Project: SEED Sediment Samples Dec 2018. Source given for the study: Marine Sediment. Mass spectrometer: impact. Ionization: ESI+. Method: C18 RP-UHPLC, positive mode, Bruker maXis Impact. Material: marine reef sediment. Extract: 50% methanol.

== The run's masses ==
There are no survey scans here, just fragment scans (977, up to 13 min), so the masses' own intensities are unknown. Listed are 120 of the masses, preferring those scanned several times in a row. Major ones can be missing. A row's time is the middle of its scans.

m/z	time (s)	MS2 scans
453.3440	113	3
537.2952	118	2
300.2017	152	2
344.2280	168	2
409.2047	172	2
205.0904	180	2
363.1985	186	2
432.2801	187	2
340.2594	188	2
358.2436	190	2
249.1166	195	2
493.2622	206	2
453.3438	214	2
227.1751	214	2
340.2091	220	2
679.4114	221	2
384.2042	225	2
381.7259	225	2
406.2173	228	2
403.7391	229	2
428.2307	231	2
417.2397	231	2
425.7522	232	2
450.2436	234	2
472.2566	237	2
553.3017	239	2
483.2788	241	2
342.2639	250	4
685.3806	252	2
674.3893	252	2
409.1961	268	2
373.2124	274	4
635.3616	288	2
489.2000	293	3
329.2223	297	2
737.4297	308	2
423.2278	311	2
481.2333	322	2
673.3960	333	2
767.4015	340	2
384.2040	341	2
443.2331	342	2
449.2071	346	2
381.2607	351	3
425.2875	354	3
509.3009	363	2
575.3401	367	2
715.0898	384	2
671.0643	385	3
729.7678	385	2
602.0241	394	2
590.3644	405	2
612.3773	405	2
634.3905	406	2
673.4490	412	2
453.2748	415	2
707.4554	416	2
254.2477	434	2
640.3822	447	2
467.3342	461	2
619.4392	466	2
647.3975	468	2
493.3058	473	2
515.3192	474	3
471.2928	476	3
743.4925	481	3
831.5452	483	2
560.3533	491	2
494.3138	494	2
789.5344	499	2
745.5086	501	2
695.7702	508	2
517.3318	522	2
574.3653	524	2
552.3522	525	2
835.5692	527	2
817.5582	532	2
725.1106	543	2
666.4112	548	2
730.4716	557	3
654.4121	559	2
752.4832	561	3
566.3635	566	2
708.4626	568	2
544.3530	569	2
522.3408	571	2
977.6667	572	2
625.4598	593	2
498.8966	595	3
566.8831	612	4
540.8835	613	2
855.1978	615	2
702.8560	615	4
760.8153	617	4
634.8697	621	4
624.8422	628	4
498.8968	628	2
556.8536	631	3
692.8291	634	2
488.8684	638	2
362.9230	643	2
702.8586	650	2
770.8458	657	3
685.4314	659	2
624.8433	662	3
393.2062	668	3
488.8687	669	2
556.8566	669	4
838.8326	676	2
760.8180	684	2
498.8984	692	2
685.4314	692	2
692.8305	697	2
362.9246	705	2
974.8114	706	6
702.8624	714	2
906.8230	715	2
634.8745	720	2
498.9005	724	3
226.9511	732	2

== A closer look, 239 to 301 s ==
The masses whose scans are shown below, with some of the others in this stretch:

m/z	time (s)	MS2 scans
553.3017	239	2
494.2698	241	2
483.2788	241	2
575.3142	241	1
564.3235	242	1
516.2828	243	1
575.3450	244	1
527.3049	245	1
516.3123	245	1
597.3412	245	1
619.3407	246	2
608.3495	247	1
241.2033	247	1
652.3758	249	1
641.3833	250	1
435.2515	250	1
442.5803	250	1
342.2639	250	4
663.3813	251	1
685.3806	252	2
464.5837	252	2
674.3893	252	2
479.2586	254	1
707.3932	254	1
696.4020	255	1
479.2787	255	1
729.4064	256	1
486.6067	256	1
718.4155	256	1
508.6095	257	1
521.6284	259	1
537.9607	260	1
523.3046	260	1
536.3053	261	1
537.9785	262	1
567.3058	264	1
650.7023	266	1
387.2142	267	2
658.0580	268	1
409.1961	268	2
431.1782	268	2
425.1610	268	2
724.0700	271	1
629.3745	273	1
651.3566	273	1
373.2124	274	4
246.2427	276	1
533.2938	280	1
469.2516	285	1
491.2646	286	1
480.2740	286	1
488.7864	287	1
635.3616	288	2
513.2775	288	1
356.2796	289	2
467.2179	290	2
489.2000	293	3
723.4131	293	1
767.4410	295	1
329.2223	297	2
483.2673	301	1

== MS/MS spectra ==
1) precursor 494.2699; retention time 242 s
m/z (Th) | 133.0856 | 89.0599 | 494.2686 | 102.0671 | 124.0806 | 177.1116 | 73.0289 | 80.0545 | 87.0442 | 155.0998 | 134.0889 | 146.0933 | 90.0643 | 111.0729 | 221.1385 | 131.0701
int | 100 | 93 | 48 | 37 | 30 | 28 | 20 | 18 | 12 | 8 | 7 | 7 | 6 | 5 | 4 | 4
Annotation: Low-mass fragments fit 133.0856 C6H13O3+, 89.0599 C4H9O2+, 87.0442 C4H7O2+.

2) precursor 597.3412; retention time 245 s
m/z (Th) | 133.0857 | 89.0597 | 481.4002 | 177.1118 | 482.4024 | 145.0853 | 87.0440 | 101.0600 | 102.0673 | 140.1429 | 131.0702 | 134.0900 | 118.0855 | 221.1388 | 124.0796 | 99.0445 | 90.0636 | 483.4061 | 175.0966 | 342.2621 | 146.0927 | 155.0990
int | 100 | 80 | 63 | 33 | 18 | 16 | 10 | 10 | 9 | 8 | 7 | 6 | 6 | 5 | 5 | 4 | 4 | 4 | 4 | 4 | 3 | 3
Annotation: Low-mass fragments fit 140.1429 C9H18N+, 133.0857 C6H13O3+, 131.0702 C6H11O3+, 118.0855 C5H12NO2+, 101.0600 C5H9O2+, 89.0597 C4H9O2+, 87.0440 C4H7O2+.

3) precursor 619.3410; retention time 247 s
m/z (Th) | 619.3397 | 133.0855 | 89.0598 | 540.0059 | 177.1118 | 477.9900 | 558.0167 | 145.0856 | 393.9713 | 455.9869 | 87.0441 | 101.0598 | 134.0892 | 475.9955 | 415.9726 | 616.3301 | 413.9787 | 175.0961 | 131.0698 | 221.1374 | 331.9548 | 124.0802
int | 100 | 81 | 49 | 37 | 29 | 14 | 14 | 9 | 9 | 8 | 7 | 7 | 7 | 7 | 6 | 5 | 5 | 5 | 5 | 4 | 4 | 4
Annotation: Low-mass fragments fit 145.0856 C7H13O3+, 133.0855 C6H13O3+, 131.0698 C6H11O3+, 101.0598 C5H9O2+, 89.0598 C4H9O2+, 87.0441 C4H7O2+.

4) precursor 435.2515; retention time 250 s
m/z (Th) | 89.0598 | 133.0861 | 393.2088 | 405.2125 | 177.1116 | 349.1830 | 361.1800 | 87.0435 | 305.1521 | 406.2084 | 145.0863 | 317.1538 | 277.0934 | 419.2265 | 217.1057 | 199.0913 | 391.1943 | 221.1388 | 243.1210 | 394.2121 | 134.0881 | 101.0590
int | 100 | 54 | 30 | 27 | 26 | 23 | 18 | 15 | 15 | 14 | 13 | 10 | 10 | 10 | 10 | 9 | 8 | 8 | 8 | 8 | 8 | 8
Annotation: Low-mass fragments fit 145.0863 C7H13O3+, 133.0861 C6H13O3+, 89.0598 C4H9O2+, 87.0435 C4H7O2+.

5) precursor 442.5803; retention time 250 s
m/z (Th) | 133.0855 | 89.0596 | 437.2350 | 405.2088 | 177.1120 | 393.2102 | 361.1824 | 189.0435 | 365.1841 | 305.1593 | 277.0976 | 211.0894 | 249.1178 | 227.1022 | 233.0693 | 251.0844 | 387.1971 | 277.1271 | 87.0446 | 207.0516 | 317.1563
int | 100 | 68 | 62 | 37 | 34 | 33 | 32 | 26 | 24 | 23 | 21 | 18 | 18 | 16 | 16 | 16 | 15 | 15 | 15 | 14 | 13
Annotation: Low-mass fragments fit 133.0855 C6H13O3+, 89.0596 C4H9O2+.

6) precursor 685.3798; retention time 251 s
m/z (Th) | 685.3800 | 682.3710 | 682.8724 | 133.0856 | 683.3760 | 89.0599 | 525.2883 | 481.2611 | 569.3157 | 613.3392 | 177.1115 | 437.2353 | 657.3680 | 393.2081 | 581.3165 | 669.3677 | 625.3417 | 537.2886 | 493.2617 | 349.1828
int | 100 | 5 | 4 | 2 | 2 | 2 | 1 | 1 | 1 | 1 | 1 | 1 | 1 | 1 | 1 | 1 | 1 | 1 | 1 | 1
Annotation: Low-mass fragments fit 133.0856 C6H13O3+, 89.0599 C4H9O2+.

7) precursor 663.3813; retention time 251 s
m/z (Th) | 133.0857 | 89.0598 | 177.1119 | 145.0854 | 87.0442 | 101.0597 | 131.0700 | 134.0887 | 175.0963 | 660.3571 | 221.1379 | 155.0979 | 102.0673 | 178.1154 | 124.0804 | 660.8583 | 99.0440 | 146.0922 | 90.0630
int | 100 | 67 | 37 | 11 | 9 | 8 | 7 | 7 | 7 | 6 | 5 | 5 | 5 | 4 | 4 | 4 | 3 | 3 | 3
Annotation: Low-mass fragments fit 145.0854 C7H13O3+, 133.0857 C6H13O3+, 131.0700 C6H11O3+, 101.0597 C5H9O2+, 89.0598 C4H9O2+, 87.0442 C4H7O2+.

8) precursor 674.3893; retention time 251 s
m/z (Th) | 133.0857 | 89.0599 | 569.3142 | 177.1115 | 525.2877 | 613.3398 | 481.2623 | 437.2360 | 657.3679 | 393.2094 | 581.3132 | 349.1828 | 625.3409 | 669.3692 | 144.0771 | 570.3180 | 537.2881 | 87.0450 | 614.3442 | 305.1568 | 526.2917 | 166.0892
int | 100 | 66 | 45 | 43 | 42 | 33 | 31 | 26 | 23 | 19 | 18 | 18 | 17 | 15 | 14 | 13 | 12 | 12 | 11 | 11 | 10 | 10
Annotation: Low-mass fragments fit 133.0857 C6H13O3+, 89.0599 C4H9O2+.

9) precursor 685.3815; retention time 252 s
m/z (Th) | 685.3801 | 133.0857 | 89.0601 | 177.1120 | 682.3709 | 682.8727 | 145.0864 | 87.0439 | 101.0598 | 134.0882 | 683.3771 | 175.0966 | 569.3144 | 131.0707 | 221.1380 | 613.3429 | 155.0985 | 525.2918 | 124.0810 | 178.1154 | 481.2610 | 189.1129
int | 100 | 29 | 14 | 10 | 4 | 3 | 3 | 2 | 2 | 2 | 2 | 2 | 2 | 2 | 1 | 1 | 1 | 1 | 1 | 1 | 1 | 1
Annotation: Low-mass fragments fit 133.0857 C6H13O3+, 101.0598 C5H9O2+, 89.0601 C4H9O2+, 87.0439 C4H7O2+.

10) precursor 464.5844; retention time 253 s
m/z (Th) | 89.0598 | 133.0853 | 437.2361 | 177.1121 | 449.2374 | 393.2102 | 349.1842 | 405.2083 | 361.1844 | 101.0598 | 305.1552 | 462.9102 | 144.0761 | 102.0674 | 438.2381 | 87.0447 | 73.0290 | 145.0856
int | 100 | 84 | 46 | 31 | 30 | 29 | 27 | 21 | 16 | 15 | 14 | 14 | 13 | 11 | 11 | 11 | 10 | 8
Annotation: Low-mass fragments fit 145.0856 C7H13O3+, 144.0761 C5H10N3O2+, 101.0598 C5H9O2+, 89.0598 C4H9O2+.

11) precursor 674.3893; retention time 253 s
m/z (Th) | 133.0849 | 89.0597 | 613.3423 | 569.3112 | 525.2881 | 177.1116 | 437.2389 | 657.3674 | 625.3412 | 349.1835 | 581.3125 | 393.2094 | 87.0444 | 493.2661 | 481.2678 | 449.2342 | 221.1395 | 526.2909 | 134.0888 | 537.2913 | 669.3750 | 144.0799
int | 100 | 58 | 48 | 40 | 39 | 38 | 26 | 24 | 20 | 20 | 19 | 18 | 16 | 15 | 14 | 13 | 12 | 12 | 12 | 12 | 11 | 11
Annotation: Low-mass fragments fit 89.0597 C4H9O2+, 87.0444 C4H7O2+.

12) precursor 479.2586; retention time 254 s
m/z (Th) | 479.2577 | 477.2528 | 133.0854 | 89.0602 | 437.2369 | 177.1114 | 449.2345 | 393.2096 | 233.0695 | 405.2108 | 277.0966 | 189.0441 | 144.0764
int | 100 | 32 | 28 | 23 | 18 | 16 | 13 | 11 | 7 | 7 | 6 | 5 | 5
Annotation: Low-mass fragments fit 144.0764 C5H10N3O2+, 133.0854 C6H13O3+, 89.0602 C4H9O2+.

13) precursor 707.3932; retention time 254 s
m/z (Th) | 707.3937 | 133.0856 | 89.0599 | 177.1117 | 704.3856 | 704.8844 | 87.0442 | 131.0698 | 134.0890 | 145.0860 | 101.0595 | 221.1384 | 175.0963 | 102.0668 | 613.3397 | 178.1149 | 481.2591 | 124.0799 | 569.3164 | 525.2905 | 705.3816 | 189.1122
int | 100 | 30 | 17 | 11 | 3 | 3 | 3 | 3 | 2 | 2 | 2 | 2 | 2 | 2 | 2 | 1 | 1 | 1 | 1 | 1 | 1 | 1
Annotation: Low-mass fragments fit 145.0860 C7H13O3+, 133.0856 C6H13O3+, 131.0698 C6H11O3+, 101.0595 C5H9O2+, 89.0599 C4H9O2+, 87.0442 C4H7O2+.

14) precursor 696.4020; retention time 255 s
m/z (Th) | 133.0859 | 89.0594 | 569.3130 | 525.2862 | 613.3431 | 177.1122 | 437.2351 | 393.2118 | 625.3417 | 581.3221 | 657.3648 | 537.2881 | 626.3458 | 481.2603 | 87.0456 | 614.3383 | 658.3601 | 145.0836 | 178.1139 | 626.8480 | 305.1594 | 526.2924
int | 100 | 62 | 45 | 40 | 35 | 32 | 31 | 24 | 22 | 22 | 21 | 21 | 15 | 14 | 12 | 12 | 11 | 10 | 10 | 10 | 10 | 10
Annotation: Ion formula C29H62NO17+; adduct and structure open. A better scan would help confirm this.

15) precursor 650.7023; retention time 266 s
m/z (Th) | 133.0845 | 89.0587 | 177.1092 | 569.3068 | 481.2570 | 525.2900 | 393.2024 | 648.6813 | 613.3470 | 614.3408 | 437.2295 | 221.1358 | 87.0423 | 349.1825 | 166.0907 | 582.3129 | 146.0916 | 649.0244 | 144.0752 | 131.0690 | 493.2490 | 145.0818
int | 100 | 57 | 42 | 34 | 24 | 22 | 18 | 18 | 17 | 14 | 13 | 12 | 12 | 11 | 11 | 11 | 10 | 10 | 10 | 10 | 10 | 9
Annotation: Low-mass fragments fit 146.0916 C5H12N3O2+.

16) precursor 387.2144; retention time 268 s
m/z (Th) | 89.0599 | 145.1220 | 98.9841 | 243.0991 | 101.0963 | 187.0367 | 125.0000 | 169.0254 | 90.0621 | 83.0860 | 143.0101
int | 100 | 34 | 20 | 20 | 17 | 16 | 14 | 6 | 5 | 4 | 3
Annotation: Likely bis[2-(2-butoxyethoxy)ethyl] hydrogen phosphate, CCCCOCCOCCOP(=O)(O)OCCOCCOCCCC (C16H35O8P, [M+H]+). Confidence 0.70. Class: Organic phosphoric acids and derivatives.
Structure candidates for C16H35O8P [M+H]+, most likely first: bis[2-(2-butoxyethoxy)ethyl] hydrogen phosphate, CCCCOCCOCCOP(=O)(O)OCCOCCOCCCC (0.70); other (0.30)
Peak formulas, by exact mass: 243.0991 C8H20O6P+ from *OP(=O)(O)OCCOCCOCCCC; 187.0367 C4H12O6P+; 169.0254 C4H10O5P+; 145.1220 C8H17O2+ from *CCOCCOCCCC; 125.0000 C2H6O4P+; 101.0963 C6H13O+ from *CCOCCCC; 98.9841 H4O4P+; 89.0599 C4H9O2+

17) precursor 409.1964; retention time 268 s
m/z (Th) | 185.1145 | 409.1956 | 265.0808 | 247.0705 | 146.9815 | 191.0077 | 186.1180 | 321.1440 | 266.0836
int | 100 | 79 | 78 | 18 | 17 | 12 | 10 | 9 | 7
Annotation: Appears at about the same time as scan 16, and together they fit one molecule, C16H35O8P, as [M+H]+ there and [M+Na]+ here. Tentatively bis[2-(2-butoxyethoxy)ethyl] hydrogen phosphate, CCCCOCCOCCOP(=O)(O)OCCOCCOCCCC (C16H35O8P, [M+Na]+). Confidence 0.69.
Structure candidates for C16H35O8P [M+Na]+, most likely first: bis[2-(2-butoxyethoxy)ethyl] hydrogen phosphate, CCCCOCCOCCOP(=O)(O)OCCOCCOCCCC (0.69); other (0.31)
Peak formulas, by exact mass: 409.1956 C16H35NaO8P+ precursor; 321.1440 C12H27NaO6P+ loss of C4H8O2; 265.0808 C8H19NaO6P+ loss of C8H16O2; 247.0705 C8H17NaO5P+ loss of C8H18O3; 191.0077 C4H9NaO5P+; 185.1145 C8H18NaO3+; 146.9815 C2H5NaO4P+

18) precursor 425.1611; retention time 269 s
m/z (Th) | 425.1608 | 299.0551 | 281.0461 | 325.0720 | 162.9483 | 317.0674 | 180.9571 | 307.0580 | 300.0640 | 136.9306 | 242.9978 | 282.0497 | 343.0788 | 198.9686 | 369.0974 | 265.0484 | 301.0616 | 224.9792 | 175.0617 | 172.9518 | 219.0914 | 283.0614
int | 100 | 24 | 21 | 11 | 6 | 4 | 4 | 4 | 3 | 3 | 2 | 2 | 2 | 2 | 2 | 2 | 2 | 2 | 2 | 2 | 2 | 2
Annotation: Likely metal adduct ion. Confidence 0.51.

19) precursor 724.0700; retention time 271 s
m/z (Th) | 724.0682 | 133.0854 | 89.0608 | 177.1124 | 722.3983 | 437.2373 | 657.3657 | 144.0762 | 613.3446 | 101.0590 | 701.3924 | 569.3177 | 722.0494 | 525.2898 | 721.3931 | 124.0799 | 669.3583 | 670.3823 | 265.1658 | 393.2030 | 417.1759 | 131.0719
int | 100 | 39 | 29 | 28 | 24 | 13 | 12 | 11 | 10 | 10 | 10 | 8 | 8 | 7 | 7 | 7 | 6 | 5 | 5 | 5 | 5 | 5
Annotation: Low-mass fragments fit 144.0762 C5H10N3O2+, 133.0854 C6H13O3+.

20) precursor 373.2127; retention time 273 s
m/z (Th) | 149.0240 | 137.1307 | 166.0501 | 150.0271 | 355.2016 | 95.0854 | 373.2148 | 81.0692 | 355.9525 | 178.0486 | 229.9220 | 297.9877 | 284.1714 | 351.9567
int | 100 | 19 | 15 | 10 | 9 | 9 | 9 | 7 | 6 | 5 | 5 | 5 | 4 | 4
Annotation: Likely formula C21H28N2O4 ([M+H]+, ion C21H29N2O4+). Confidence 0.89. Class: Benzene and substituted derivatives. A better scan would help confirm this.
Peak formulas, by exact mass: 373.2148 C21H29N2O4+ precursor; 355.2016 C21H27N2O3+ loss of H2O; 166.0501 C8H8NO3+; 149.0240 C8H5O3+; 95.0854 C7H11+; 81.0692 C6H9+

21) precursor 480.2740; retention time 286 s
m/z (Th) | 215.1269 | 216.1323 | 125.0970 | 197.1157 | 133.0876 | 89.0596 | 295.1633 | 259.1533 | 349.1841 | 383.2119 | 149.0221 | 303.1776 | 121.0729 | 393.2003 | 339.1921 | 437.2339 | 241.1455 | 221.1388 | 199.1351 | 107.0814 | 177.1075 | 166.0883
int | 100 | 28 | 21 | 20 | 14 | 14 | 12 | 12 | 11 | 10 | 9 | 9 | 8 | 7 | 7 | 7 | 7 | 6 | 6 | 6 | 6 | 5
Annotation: Low-mass fragments fit 107.0814 C3H11N2O2+, 89.0596 C4H9O2+.

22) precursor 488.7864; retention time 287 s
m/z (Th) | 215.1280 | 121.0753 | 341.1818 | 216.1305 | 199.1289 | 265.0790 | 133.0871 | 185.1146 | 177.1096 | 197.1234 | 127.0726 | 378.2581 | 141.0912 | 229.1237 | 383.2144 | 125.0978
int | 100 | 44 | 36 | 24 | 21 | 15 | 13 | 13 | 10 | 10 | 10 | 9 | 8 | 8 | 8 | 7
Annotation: Low-mass fragments fit 141.0912 C8H13O2+, 121.0753 C7H9N2+.

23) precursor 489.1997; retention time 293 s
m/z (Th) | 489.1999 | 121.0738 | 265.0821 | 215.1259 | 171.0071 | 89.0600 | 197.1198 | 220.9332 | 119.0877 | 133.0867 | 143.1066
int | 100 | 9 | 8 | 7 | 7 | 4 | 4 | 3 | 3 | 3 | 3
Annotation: Tentative composition C26H30N2NaO6+. A better scan would help confirm this. Confidence 0.79.
Peak formulas, by exact mass: 489.1999 C26H30N2NaO6+ precursor; 265.0821 C12H13N2O5+; 215.1259 C9H20NaO4+; 197.1198 C14H15N+•; 143.1066 C8H15O2+; 121.0738 C5H10N2Na+

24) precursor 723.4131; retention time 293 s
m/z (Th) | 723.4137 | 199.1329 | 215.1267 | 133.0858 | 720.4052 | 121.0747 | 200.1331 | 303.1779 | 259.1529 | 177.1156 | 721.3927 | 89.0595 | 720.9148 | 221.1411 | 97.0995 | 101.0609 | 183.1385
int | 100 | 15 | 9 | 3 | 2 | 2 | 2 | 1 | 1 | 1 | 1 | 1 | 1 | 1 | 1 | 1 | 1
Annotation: Tentative composition C35H63O15+. A better scan would help confirm this. Confidence 0.66.
Peak formulas, by exact mass: 723.4137 C35H63O15+ precursor; 259.1529 C13H23O5+; 215.1267 C11H19O4+; 199.1329 C11H19O3+; 183.1385 C11H19O2+; 133.0858 C6H13O3+; 89.0595 C4H9O2+

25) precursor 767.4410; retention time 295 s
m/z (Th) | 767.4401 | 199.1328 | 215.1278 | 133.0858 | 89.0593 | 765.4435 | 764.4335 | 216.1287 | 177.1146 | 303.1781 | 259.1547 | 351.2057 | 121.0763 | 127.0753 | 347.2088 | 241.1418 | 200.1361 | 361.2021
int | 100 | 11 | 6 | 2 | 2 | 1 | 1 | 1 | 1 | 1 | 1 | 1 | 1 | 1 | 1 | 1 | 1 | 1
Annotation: Low-mass fragments fit 133.0858 C6H13O3+, 127.0753 C7H11O2+, 121.0763 C7H9N2+, 89.0593 C4H9O2+.

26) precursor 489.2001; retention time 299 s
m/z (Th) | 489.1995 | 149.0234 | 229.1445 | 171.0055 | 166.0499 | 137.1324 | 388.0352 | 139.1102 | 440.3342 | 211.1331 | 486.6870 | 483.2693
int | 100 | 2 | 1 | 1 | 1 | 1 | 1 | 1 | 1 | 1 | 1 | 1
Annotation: Tentative composition C26H30N2NaO6+. A better scan would help confirm this. Confidence 0.79.
Peak formulas, by exact mass: 489.1995 C26H30N2NaO6+ precursor; 211.1331 C12H19O3+; 166.0499 C8H8NO3+; 149.0234 C8H5O3+; 137.1324 C10H17+

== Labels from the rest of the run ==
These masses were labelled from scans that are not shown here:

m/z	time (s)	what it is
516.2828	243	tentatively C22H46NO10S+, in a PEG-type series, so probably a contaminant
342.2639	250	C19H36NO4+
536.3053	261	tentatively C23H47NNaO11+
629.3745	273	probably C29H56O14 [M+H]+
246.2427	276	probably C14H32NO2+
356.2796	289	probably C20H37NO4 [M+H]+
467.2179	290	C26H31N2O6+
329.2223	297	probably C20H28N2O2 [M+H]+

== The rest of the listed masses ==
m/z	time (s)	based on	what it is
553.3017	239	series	likely an ethoxylated polymer, one of a series with steps of C2H4O
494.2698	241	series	likely an ethoxylated polymer, one of a series with steps of C2H4O
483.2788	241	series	likely an ethoxylated polymer, one of a series with steps of C2H4O
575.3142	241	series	likely an ethoxylated polymer, one of a series with steps of C2H4O
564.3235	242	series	likely an ethoxylated polymer, one of a series with steps of C2H4O
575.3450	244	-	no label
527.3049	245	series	likely an ethoxylated polymer, one of a series with steps of C2H4O
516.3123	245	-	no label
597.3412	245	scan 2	no label
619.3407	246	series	likely an ethoxylated polymer, one of a series with steps of C2H4O
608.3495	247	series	likely an ethoxylated polymer, one of a series with steps of C2H4O
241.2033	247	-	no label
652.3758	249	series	likely an ethoxylated polymer, one of a series with steps of C2H4O
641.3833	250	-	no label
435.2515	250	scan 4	no label
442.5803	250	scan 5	no label
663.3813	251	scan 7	no label
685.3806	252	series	likely an ethoxylated polymer, one of a series with steps of C2H4O
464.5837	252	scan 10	no label
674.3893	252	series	likely an ethoxylated polymer, one of a series with steps of C2H4O
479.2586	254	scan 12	no label
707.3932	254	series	likely an ethoxylated polymer, one of a series with steps of C2H4O
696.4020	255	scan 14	probably C29H62NO17+, in a PEG-type series, so probably a contaminant
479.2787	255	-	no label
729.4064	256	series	likely an ethoxylated polymer, one of a series with steps of C2H4O
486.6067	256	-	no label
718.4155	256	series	likely an ethoxylated polymer, one of a series with steps of C2H4O
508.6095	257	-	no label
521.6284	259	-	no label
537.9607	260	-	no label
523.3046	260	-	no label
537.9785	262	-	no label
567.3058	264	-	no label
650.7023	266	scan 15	no label
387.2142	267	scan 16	likely bis[2-(2-butoxyethoxy)ethyl] hydrogen phosphate, C16H35O8P [M+H]+, usually a lab contaminant
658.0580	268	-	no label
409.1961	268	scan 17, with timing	probably [M+Na]+ of the molecule that gives 387.2142 (C16H35O8P), usually a lab contaminant
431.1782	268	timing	probably [M+2Na-H]+ of the molecule that gives 387.2142 (C16H35O8P), usually a lab contaminant
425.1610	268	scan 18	probably a metal adduct ion
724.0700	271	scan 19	no label
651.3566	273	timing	probably [M+Na]+ of the molecule that gives 629.3745 (C29H56O14)
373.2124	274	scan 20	probably C21H28N2O4 [M+H]+
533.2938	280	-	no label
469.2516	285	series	likely an ethoxylated polymer, one of a series with steps of C2H4O
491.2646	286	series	likely an ethoxylated polymer, one of a series with steps of C2H4O
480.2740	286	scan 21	no label
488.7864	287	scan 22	no label
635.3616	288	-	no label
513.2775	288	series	likely an ethoxylated polymer, one of a series with steps of C2H4O
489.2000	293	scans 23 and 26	tentatively C26H30N2NaO6+
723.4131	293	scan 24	tentatively C35H63O15+
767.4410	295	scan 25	no label
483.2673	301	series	likely an ethoxylated polymer, one of a series with steps of C2H4O

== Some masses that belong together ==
- At 267 s, 3 masses probably come from one molecule, likely bis[2-(2-butoxyethoxy)ethyl] hydrogen phosphate (C16H35O8P), usually a lab contaminant: 387.2142 [M+H]+, 409.1961 [M+Na]+ and 431.1782 [M+2Na-H]+.
- At 273 s, 2 masses probably come from one molecule, C29H56O14: 629.3745 [M+H]+ and 651.3566 [M+Na]+.